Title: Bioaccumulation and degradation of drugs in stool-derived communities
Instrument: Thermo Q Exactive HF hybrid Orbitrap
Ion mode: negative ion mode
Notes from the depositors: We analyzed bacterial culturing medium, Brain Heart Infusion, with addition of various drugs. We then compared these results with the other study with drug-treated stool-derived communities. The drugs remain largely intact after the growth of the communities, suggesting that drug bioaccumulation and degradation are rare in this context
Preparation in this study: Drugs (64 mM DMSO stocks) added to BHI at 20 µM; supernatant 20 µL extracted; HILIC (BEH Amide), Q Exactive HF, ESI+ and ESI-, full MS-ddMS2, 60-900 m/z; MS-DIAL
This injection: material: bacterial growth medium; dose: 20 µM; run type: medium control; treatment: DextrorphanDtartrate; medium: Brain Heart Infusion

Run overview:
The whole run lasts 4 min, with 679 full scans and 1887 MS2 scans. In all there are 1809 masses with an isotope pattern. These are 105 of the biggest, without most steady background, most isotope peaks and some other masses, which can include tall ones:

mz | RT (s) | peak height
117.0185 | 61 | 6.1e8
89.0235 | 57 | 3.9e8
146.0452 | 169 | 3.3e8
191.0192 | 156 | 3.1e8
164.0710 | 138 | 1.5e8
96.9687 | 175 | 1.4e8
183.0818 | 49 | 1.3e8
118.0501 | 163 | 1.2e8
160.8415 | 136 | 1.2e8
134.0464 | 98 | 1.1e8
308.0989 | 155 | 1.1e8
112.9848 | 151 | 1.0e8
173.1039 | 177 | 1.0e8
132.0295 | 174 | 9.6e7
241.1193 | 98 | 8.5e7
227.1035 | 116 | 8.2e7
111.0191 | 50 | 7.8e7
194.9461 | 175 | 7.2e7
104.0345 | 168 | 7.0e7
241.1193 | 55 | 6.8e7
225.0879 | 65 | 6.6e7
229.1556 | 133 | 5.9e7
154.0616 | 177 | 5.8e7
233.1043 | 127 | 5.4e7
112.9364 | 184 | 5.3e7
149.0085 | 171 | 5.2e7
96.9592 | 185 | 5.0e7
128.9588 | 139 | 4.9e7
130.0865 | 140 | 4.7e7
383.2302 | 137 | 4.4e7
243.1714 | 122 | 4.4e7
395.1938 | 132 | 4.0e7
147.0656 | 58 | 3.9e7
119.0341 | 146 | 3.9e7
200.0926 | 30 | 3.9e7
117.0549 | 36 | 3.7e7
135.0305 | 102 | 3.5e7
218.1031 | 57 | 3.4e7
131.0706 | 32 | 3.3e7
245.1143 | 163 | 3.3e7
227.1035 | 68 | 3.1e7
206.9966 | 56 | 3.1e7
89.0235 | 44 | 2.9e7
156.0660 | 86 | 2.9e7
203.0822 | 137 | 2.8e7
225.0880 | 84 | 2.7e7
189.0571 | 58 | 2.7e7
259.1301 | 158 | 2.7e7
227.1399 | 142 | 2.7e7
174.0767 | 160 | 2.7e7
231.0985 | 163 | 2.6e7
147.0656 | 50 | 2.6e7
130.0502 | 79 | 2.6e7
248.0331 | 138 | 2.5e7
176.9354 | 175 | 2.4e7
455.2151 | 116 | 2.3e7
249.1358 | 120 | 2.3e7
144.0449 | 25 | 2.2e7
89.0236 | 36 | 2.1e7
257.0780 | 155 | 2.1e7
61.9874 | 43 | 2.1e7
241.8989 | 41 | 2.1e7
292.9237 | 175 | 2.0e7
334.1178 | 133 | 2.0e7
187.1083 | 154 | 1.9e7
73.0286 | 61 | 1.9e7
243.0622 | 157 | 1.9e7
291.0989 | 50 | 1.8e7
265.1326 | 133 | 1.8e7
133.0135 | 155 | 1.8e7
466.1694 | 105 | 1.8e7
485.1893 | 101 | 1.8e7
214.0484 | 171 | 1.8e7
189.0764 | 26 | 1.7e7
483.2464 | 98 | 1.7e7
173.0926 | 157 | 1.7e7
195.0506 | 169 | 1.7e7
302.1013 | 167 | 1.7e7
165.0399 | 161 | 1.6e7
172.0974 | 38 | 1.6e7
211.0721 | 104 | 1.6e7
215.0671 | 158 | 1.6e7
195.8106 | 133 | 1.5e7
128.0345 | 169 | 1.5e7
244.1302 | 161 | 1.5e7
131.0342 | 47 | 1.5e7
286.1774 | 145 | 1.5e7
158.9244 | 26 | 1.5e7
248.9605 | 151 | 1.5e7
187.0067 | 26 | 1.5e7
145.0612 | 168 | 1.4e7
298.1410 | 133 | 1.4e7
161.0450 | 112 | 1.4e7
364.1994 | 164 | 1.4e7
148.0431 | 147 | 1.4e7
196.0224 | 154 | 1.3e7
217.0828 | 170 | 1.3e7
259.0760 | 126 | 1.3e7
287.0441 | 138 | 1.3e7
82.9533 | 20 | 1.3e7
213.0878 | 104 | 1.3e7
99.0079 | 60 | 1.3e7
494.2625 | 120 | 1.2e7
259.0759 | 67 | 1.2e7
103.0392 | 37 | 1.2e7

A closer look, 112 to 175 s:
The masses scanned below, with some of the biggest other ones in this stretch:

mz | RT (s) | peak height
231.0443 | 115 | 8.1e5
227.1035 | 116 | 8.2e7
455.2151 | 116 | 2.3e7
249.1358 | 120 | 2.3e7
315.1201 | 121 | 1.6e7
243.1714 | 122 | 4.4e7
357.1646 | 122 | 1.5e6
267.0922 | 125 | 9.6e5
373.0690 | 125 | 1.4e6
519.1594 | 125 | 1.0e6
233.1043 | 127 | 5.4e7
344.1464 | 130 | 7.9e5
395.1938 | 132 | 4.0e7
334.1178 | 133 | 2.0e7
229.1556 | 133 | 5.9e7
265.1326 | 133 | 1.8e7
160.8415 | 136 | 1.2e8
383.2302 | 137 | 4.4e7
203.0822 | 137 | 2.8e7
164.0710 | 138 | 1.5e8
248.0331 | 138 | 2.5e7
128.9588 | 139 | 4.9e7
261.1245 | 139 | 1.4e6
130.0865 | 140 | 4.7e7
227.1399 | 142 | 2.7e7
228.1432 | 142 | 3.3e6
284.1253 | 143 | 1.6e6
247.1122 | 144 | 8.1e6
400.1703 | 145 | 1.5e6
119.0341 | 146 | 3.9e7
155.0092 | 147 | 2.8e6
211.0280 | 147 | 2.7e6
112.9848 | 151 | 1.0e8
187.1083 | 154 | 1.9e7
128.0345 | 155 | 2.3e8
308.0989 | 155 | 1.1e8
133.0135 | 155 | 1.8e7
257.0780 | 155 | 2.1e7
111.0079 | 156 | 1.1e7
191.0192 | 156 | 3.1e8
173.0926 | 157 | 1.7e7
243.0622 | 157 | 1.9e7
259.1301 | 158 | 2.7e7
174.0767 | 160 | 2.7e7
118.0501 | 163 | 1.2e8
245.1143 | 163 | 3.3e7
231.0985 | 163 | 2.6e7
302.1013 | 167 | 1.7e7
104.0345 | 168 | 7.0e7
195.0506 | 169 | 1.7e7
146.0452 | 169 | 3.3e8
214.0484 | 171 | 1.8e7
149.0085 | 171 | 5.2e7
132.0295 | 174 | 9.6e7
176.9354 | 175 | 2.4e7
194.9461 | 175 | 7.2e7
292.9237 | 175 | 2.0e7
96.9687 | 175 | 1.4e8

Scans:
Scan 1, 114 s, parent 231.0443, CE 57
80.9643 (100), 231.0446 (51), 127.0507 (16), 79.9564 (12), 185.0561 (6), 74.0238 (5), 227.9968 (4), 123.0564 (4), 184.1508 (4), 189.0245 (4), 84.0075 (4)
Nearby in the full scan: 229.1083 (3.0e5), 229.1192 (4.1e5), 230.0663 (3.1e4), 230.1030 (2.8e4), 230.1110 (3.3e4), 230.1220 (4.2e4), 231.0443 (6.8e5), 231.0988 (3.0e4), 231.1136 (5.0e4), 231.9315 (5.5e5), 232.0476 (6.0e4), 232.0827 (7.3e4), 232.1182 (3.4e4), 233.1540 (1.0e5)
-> C8H11N2O4S-; most likely C8H12N2O4S as [M-H]-. No structure assigned.
Fragment ions:
  m/z 231.0446 C8H11N2O4S- (precursor)
  m/z 185.0561 C7H9N2O4- (CH2S lost)
  m/z 127.0507 C5H7N2O2-
  m/z 123.0564 C6H7N2O-
  m/z 84.0075 C3H2NO2-
  m/z 80.9643 HO3S-
  m/z 74.0238 C2H4NO2-

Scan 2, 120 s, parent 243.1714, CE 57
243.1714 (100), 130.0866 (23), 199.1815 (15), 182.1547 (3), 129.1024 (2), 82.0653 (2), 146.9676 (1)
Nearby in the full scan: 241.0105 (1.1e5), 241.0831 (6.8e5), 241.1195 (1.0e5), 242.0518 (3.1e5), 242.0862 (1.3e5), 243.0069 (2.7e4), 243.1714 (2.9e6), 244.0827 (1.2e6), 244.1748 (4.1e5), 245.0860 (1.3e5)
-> Ion formula C12H23N2O3-; adduct and structure open.
Fragment ions:
  m/z 243.1714 C12H23N2O3- (precursor)
  m/z 199.1815 C11H23N2O- (CO2 lost)
  m/z 182.1547 C11H20NO- (CH3NO2 lost)
  m/z 130.0866 C6H12NO2-
  m/z 129.1024 C6H13N2O-
  m/z 82.0653 C5H8N-

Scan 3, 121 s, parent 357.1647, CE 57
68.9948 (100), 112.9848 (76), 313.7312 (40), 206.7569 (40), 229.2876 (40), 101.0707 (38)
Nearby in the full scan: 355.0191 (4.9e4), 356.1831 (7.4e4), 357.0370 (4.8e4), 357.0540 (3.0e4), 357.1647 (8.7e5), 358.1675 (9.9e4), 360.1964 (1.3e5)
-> Ion formula C14H24F3N2O5-; adduct and structure open. This ion alone may not settle the call.
Fragment ions:
  m/z 112.9848 C2F3O2-
  m/z 101.0707 C4H9N2O-
  m/z 68.9948 CF3-

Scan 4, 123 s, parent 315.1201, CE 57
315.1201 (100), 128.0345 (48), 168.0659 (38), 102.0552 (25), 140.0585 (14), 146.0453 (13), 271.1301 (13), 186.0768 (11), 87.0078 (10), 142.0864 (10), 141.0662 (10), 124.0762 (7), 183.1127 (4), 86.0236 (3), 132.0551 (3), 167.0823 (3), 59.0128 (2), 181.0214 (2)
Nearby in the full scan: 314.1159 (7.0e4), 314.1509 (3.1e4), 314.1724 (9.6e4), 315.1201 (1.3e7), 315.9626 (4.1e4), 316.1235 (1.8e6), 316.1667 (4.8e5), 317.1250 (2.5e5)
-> Ion formula C13H19N2O7-; adduct and structure open.
Fragment ions:
  m/z 315.1201 C13H19N2O7- (precursor)
  m/z 271.1301 C12H19N2O5- (CO2 lost)
  m/z 186.0768 C8H12NO4-
  m/z 183.1127 C9H15N2O2-
  m/z 168.0659 C8H10NO3-
  m/z 167.0823 C8H11N2O2-
  m/z 146.0453 C5H8NO4-
  m/z 142.0864 C7H12NO2-
  m/z 141.0662 C6H9N2O2-
  m/z 128.0345 C5H6NO3-
  m/z 124.0762 C7H10NO-
  m/z 102.0552 C4H8NO2-
  m/z 87.0078 C3H3O3-
  m/z 86.0236 C3H4NO2-
  m/z 59.0128 C2H3O2-

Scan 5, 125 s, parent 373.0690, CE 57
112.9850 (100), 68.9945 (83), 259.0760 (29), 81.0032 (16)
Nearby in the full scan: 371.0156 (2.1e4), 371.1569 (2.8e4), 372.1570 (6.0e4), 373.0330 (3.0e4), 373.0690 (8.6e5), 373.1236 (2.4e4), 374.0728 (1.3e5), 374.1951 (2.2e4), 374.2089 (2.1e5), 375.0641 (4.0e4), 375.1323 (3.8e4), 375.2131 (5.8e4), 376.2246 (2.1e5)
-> Ion formula C12H16F3N2O6S-; adduct and structure open. This ion alone may not settle the call.
Fragment ions:
  m/z 68.9945 CF3-

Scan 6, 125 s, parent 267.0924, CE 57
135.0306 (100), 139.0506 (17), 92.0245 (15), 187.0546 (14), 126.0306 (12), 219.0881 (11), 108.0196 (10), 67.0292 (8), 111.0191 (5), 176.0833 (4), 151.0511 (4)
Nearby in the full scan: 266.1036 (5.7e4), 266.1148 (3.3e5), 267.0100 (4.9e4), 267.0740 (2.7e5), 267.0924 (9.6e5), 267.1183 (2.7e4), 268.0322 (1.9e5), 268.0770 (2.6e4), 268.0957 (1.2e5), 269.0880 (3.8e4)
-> Tentative composition C11H15N4O2S-.
Fragment ions:
  m/z 219.0881 C10H11N4O2- (CH4S lost)
  m/z 187.0546 C7H11N2O2S- (C4H4N2 lost)
  m/z 139.0506 C6H7N2O2-
  m/z 135.0306 C5H3N4O-
  m/z 126.0306 C4H4N3O2-
  m/z 111.0191 C4H3N2O2-
  m/z 108.0196 C4H2N3O-
  m/z 92.0245 C4H2N3-
  m/z 67.0292 C3H3N2-
Ranked candidates for C11H16N4O2S [M-H]-:
  CSCCC1NC(=O)C(Cc2cnc[nH]2)NC1=O (in silico): 14%
  none of these: 86%

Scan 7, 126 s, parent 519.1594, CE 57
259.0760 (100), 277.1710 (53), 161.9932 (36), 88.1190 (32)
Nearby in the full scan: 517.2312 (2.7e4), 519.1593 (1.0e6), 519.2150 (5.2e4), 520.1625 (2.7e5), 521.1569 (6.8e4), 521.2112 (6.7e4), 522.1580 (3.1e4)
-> Ion formula C20H31N4O8S2-; adduct and structure open. This ion alone may not settle the call.

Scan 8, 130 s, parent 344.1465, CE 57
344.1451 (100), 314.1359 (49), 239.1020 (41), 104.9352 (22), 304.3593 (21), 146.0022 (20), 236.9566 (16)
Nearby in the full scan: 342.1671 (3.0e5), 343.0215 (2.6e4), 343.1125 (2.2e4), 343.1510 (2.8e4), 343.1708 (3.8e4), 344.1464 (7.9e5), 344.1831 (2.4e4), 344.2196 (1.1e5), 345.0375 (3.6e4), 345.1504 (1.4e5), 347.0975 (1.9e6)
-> Ion formula C14H22N3O7-; adduct and structure open. This ion alone may not settle the call.
Fragment ions:
  m/z 344.1451 C14H22N3O7- (precursor)
  m/z 314.1359 C13H20N3O6- (CH2O lost)
  m/z 239.1020 C11H15N2O4-

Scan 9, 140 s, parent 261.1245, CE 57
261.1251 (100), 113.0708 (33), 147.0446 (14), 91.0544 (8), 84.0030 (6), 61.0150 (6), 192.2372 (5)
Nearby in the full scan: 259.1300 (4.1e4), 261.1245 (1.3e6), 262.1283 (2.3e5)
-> Ion formula C14H17N2O3-; adduct and structure open.
Fragment ions:
  m/z 261.1251 C14H17N2O3- (precursor)
  m/z 147.0446 C9H7O2-
  m/z 113.0708 C5H9N2O-
  m/z 91.0544 C7H7-

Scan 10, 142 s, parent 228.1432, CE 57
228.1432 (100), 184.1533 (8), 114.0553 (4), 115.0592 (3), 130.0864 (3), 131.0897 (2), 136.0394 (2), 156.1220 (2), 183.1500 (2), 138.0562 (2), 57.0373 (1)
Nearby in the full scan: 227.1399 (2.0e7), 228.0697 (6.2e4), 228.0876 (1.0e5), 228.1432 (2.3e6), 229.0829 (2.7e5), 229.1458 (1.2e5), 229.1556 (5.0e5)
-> Ion formula C11H19N2O3-; adduct and structure open. What was isolated is the M+1 isotope of that ion.

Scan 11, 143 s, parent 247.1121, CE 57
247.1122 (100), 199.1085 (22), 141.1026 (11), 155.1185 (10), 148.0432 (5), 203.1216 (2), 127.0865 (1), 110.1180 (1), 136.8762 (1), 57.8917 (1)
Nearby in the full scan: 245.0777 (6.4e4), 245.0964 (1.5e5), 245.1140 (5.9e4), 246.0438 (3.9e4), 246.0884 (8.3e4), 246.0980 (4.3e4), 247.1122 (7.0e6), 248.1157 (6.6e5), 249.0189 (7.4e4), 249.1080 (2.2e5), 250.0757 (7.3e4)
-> Ion formula C10H19N2O3S-; adduct and structure open.
Fragment ions:
  m/z 247.1122 C10H19N2O3S- (precursor)
  m/z 203.1216 C9H19N2OS- (CO2 lost)
  m/z 199.1085 C9H15N2O3- (CH4S lost)
  m/z 155.1185 C8H15N2O- (C2H4O2S lost)
  m/z 148.0432 C5H10NO2S- (C5H9NO lost)
  m/z 141.1026 C7H13N2O-
  m/z 127.0865 C6H11N2O-

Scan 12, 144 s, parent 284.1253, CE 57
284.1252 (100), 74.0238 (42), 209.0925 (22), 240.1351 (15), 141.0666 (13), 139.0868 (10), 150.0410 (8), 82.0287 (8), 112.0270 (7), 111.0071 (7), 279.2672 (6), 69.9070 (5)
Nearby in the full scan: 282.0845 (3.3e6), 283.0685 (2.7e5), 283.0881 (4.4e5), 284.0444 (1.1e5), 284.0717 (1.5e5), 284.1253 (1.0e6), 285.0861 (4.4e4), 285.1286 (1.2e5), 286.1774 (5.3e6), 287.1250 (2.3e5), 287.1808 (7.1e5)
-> C12H18N3O5-; most likely C12H19N3O5 as [M-H]-. No structure assigned.
Fragment ions:
  m/z 284.1252 C12H18N3O5- (precursor)
  m/z 240.1351 C11H18N3O3- (CO2 lost)
  m/z 209.0925 C10H13N2O3- (C2H5NO2 lost)
  m/z 150.0410 C4H8NO5-
  m/z 141.0666 C6H9N2O2-
  m/z 139.0868 C7H11N2O-
  m/z 111.0071 C5H3O3-
  m/z 82.0287 C4H4NO-
  m/z 74.0238 C2H4NO2-
Ranked candidates for C12H19N3O5 [M-H]-:
  CC(C)C(NC(=O)C1CCC(=O)N1)C(=O)NCC(=O)O (in silico): 20%
  none of these: 80%

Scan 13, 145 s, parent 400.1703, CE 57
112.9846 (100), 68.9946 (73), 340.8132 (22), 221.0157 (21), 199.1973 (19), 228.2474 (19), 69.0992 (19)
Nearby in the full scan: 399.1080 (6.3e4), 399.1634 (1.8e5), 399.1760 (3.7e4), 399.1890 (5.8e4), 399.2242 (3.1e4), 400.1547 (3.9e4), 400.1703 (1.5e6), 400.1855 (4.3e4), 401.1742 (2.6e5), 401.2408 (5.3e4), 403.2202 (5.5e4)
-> C15H25F3N3O6-; most likely C13H25N3O4 as [M+CF3COO]-. No structure assigned. Likely class: Polypeptides. This ion alone may not settle the call.
Fragment ions:
  m/z 112.9846 C2F3O2-
  m/z 68.9946 CF3-

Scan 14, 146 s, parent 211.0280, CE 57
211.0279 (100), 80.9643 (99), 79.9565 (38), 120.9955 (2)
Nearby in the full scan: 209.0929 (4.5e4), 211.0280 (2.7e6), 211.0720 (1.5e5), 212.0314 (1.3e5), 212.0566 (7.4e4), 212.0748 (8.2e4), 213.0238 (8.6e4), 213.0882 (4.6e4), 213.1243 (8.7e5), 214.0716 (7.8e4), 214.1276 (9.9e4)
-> C6H11O6S-; most likely C6H12O6S as [M-H]-. No structure assigned.
Fragment ions:
  m/z 211.0279 C6H11O6S- (precursor)
  m/z 80.9643 HO3S-

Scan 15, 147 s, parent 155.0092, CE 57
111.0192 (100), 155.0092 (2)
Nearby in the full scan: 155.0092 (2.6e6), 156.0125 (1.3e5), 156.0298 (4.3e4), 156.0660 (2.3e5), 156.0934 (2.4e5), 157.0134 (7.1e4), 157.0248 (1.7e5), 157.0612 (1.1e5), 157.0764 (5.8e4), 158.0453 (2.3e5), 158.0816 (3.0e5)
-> C5H3N2O4-; most likely C5H4N2O4 as [M-H]-. No structure assigned.
Fragment ions:
  m/z 155.0092 C5H3N2O4- (precursor)
  m/z 111.0192 C4H3N2O2- (CO2 lost)
Ranked candidates for C5H4N2O4 [M-H]-:
  Orotic acid, O=C(O)c1cc(O)nc(O)n1: 16%
  none of these: 84%

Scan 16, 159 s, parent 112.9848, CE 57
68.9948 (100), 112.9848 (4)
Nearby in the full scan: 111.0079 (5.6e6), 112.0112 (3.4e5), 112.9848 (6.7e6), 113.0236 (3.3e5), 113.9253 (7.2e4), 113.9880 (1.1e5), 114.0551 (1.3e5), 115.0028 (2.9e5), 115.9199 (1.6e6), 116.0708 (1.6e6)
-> Likely Trifluoroacetic acid, O=C(O)C(F)(F)F (C2HF3O2, [M-H]-). A better scan would help confirm this.
Fragment ions:
  m/z 112.9848 C2F3O2- (precursor)
  m/z 68.9948 CF3- (CO2 lost)
Ranked candidates for C2HF3O2 [M-H]-:
  Trifluoroacetic acid, O=C(O)C(F)(F)F: 77%
  none of these: 23%

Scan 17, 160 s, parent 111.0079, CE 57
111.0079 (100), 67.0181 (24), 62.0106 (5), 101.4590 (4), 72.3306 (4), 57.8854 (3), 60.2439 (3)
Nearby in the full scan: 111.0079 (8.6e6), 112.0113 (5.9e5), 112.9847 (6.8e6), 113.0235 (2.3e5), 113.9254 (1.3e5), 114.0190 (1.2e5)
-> C5H3O3-; most likely C5H4O3 as [M-H]-. No structure assigned. A better scan would help confirm this.
Fragment ions:
  m/z 111.0079 C5H3O3- (precursor)
  m/z 67.0181 C4H3O- (CO2 lost)
Ranked candidates for C5H4O3 [M-H]-:
  Citraconic anhydride, CC1=CC(=O)OC1=O: 8%
  2-Furoic acid, O=C(O)c1ccco1: 5%
  4-hydroxy-5-methylidenefuran-2-one, C=C1OC(=O)C=C1O: 4%
  3-Furoic acid, O=C(O)c1ccoc1: 3%
  none of these: 80%

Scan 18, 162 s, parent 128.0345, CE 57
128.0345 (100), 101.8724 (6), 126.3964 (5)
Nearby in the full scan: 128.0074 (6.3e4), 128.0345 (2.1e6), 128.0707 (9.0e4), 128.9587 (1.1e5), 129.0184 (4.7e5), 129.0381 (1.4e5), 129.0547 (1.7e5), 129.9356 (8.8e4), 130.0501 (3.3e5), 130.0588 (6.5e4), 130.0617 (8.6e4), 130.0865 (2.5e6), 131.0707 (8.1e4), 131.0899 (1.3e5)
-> Ion formula C5H6NO3-; adduct and structure open. A better scan would help confirm this.

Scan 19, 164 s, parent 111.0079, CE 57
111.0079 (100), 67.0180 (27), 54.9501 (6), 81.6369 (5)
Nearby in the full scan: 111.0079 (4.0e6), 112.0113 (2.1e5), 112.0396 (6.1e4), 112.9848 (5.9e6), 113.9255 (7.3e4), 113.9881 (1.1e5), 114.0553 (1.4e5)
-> C5H3O3-; most likely C5H4O3 as [M-H]-. No structure assigned. A better scan would help confirm this.
Fragment ions:
  m/z 111.0079 C5H3O3- (precursor)
  m/z 67.0180 C4H3O- (CO2 lost)
Ranked candidates for C5H4O3 [M-H]-:
  3-Furoic acid, O=C(O)c1ccoc1: 29%
  2-Furoic acid, O=C(O)c1ccco1: 6%
  4-hydroxy-5-methylidenefuran-2-one, C=C1OC(=O)C=C1O: 3%
  none of these: 62%

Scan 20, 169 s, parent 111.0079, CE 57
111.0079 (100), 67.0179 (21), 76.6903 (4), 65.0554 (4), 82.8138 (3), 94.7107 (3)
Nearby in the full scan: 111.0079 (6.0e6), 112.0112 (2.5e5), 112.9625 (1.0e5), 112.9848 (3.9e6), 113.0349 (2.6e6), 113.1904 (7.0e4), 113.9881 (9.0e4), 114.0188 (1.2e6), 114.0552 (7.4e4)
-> C5H3O3-; most likely C5H4O3 as [M-H]-. No structure assigned. A better scan would help confirm this.
Fragment ions:
  m/z 111.0079 C5H3O3- (precursor)
  m/z 67.0179 C4H3O- (CO2 lost)
Ranked candidates for C5H4O3 [M-H]-:
  3-Furoic acid, O=C(O)c1ccoc1: 32%
  2-Furoic acid, O=C(O)c1ccco1: 6%
  4-hydroxy-5-methylidenefuran-2-one, C=C1OC(=O)C=C1O: 4%
  none of these: 58%

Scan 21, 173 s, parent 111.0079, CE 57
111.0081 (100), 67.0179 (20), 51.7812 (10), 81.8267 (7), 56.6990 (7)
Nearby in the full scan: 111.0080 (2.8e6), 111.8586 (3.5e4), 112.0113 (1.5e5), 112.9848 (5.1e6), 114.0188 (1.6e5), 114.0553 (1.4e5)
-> Ion formula C5H3O3-; adduct and structure open. A better scan would help confirm this.

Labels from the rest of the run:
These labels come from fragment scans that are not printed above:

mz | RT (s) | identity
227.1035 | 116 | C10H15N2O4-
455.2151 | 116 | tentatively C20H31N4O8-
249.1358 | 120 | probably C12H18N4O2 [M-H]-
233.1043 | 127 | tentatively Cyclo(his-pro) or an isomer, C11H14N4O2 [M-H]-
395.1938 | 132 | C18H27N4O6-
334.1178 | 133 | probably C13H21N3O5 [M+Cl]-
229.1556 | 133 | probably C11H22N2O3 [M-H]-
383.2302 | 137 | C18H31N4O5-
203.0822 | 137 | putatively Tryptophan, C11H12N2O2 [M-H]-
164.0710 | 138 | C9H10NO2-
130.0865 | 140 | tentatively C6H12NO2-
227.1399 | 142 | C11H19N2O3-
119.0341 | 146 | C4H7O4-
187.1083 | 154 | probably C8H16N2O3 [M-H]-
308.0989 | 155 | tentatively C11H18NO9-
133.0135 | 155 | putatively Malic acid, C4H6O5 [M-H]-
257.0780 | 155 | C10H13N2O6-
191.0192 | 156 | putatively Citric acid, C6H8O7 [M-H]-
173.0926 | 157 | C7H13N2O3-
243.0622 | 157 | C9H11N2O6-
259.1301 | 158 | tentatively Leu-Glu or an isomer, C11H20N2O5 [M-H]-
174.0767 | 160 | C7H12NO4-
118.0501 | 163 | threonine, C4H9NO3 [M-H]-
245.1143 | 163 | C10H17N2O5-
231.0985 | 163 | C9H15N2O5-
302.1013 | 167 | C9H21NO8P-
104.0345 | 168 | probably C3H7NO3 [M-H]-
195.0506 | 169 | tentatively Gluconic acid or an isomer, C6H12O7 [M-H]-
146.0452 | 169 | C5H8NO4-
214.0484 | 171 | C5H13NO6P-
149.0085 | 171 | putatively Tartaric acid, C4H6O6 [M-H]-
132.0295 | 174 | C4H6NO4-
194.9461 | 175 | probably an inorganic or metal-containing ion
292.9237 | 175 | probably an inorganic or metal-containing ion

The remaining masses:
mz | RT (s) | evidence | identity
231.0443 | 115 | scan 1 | probably C8H12N2O4S [M-H]-
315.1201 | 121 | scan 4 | C13H19N2O7-
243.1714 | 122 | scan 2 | C12H23N2O3-
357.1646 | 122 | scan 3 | probably C14H24F3N2O5-
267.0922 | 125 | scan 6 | tentatively C11H15N4O2S-
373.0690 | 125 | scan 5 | probably C12H16F3N2O6S-
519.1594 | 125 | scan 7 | probably C20H31N4O8S2-
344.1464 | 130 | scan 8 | probably C14H22N3O7-
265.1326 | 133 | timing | probably [M+Cl]- of the molecule that gives 229.1556 (C11H22N2O3)
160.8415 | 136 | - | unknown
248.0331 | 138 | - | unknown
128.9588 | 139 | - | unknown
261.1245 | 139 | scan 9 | C14H17N2O3-
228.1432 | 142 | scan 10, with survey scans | probably an isotope peak of 227.1399
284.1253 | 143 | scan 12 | probably C12H19N3O5 [M-H]-
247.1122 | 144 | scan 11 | C10H19N2O3S-
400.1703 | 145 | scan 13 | probably C13H25N3O4 [M+CF3COO]-
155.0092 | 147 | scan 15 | probably C5H4N2O4 [M-H]-
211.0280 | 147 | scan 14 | probably C6H12O6S [M-H]-
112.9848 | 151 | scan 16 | likely Trifluoroacetic acid, C2HF3O2 [M-H]-, usually a lab contaminant
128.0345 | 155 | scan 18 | probably C5H6NO3-
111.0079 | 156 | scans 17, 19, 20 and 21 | probably C5H4O3 [M-H]-
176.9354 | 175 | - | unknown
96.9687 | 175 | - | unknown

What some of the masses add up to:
- At 133 s, 2 masses probably come from one molecule, C11H22N2O3: 229.1556 [M-H]- and 265.1326 [M+Cl]-.